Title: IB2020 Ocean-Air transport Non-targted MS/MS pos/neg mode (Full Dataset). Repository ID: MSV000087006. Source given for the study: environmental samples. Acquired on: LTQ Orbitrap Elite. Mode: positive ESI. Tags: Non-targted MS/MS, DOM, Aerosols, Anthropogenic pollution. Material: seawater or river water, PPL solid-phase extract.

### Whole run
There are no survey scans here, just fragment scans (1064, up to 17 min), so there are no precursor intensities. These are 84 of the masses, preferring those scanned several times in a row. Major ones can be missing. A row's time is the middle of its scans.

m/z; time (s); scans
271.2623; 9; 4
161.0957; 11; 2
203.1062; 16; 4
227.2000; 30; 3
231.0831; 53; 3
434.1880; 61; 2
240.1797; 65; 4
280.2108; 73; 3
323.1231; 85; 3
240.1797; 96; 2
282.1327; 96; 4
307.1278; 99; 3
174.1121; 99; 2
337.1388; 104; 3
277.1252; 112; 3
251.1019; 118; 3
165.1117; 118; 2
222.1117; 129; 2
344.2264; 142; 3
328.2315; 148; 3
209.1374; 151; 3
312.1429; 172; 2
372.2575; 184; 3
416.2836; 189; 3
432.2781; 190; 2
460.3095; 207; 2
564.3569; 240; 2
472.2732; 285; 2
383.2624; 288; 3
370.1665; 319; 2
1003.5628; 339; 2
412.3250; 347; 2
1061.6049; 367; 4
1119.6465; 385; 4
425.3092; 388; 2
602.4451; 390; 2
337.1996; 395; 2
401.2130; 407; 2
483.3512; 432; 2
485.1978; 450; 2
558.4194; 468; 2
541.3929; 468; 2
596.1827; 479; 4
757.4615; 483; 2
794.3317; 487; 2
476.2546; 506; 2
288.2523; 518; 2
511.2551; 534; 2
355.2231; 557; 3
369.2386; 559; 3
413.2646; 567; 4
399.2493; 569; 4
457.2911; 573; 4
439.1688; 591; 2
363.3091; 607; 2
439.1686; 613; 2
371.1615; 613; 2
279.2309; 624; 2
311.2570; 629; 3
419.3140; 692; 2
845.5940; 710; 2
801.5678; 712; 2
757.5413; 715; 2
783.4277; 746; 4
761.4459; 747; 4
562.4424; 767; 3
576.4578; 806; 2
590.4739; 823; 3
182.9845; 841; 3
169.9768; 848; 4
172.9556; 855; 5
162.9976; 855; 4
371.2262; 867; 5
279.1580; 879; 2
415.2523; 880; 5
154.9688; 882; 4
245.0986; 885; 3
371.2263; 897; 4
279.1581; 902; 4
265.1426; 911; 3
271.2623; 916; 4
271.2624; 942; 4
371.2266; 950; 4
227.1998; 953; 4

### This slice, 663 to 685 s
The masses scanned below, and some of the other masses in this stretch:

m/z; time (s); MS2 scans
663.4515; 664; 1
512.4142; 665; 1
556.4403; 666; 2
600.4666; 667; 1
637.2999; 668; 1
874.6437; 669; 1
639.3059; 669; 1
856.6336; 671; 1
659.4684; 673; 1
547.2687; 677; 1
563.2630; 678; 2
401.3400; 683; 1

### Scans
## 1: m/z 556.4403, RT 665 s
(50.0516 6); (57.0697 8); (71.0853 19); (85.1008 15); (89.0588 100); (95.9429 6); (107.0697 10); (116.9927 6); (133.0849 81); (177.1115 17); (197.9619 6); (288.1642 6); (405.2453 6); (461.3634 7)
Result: [M+NH4]+ of C28H58O9; a weak lead is Octaethylene glycol monododecyl ether, CCCCCCCCCCCCOCCOCCOCCOCCOCCOCCOCCOCCO or something close to it. Class: Organooxygen compounds.
Peak assignments:
m/z 177.1115 C8H17O4+
m/z 133.0849 C6H13O3+
m/z 107.0697 C4H11O3+
m/z 89.0588 C4H9O2+
m/z 85.1008 C6H13+
m/z 71.0853 C5H11+
m/z 57.0697 C4H9+

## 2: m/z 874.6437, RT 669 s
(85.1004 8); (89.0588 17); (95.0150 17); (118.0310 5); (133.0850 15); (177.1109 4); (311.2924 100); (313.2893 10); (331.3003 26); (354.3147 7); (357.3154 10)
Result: Likely formula C44H88O15 ([M+NH4]+, ion C44H92NO15+). A better scan would help confirm this.
Ranked candidates for C44H88O15 [M+NH4]+:
0.17 CCCCCCCCCCCCCCCCCC(=O)OCCOCCOCCOCCOCCOCCOCCOCCOCCOCCOCCOCCOCCO (in silico)
0.83 other
Peak assignments:
m/z 311.2924 C20H39O2+
m/z 133.0850 C6H13O3+
m/z 89.0588 C4H9O2+
m/z 85.1004 C6H13+

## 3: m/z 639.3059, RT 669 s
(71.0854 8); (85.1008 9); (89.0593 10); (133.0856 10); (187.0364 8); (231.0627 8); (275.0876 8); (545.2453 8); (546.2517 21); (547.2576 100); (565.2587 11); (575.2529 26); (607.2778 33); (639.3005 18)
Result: Neutral losses: CH4O to 607.2778. Low-mass fragments fit 89.0593 C4H9O2+, 85.1008 C6H13+, 71.0854 C5H11+.

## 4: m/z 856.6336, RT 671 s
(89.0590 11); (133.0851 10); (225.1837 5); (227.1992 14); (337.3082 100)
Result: Likely formula C44H86O14 ([M+NH4]+, ion C44H90NO14+). A better scan would help confirm this.
Ranked candidates for C44H86O14 [M+NH4]+:
0.18 CCCCCCCCCCCC(=O)OCCOCCOCCOCCOCCOCCOCCOCCOCCOCCOCCOC(=O)CCCCCCCCC
0.12 CCCCCCCCCCCCCC(=O)OCCOCCOCCOCCOCCOCCOCCOCCOCCOCCOCCOC(=O)CCCCCCC (in silico)
0.70 other
Peak assignments:
m/z 337.3082 C22H41O2+
m/z 227.1992 C14H27O2+
m/z 225.1837 C14H25O2+
m/z 133.0851 C6H13O3+
m/z 89.0590 C4H9O2+

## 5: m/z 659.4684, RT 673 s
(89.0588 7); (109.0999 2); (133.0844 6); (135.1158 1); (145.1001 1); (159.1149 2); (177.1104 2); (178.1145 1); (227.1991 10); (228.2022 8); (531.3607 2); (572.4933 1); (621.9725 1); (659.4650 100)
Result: [M+Na]+ of C34H68O10; a weak lead is CCCCCCCCCCCCCCCCCC(=O)OCCOCCOCCOCCOCCOCCOCCOCCO or something close to it. Class: Fatty Acyls. Another ion of the same compound would help confirm this.
Peak assignments:
m/z 659.4650 C34H68NaO10+ precursor
m/z 227.1991 C14H27O2+
m/z 159.1149 C12H15+
m/z 145.1001 C11H13+
m/z 135.1158 C10H15+
m/z 109.0999 C8H13+

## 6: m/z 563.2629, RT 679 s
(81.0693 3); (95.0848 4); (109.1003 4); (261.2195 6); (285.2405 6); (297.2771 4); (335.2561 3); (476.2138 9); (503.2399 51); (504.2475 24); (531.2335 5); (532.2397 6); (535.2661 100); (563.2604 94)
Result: Neutral losses: CO to 535.2661, C2H4O2 to 503.2399.

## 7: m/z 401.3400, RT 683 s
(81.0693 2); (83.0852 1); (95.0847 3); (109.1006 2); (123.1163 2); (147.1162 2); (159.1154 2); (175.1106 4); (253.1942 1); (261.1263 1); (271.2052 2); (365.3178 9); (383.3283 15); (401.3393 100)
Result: Composition C27H45O2+; not identified further. Class: Steroids and steroid derivatives.
Peak assignments:
m/z 401.3393 C27H45O2+ precursor
m/z 383.3283 C27H43O+ (H2O lost)
m/z 365.3178 C27H41+ (2 H2O lost)
m/z 175.1106 C12H15O+
m/z 159.1154 C12H15+
m/z 147.1162 C11H15+
m/z 123.1163 C9H15+
m/z 109.1006 C8H13+
m/z 95.0847 C7H11+
m/z 83.0852 C6H11+
m/z 81.0693 C6H9+

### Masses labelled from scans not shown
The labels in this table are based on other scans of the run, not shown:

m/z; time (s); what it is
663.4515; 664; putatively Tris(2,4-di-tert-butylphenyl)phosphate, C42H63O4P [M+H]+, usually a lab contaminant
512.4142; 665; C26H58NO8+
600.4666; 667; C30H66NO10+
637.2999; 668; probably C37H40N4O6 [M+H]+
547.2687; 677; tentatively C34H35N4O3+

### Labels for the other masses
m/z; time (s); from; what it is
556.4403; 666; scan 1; tentatively Octaethylene glycol monododecyl ether or an isomer, C28H58O9 [M+NH4]+, usually a lab contaminant
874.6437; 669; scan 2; probably C44H88O15 [M+NH4]+
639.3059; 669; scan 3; no label
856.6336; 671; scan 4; probably C44H86O14 [M+NH4]+
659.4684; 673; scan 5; tentatively CCCCCCCCCCCCCCCCCC(=O)OCCOCCOCCOCCOCCOCCOCCOCCO or an isomer, C34H68O10 [M+Na]+, usually a lab contaminant
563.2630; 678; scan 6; no label
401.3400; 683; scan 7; C27H45O2+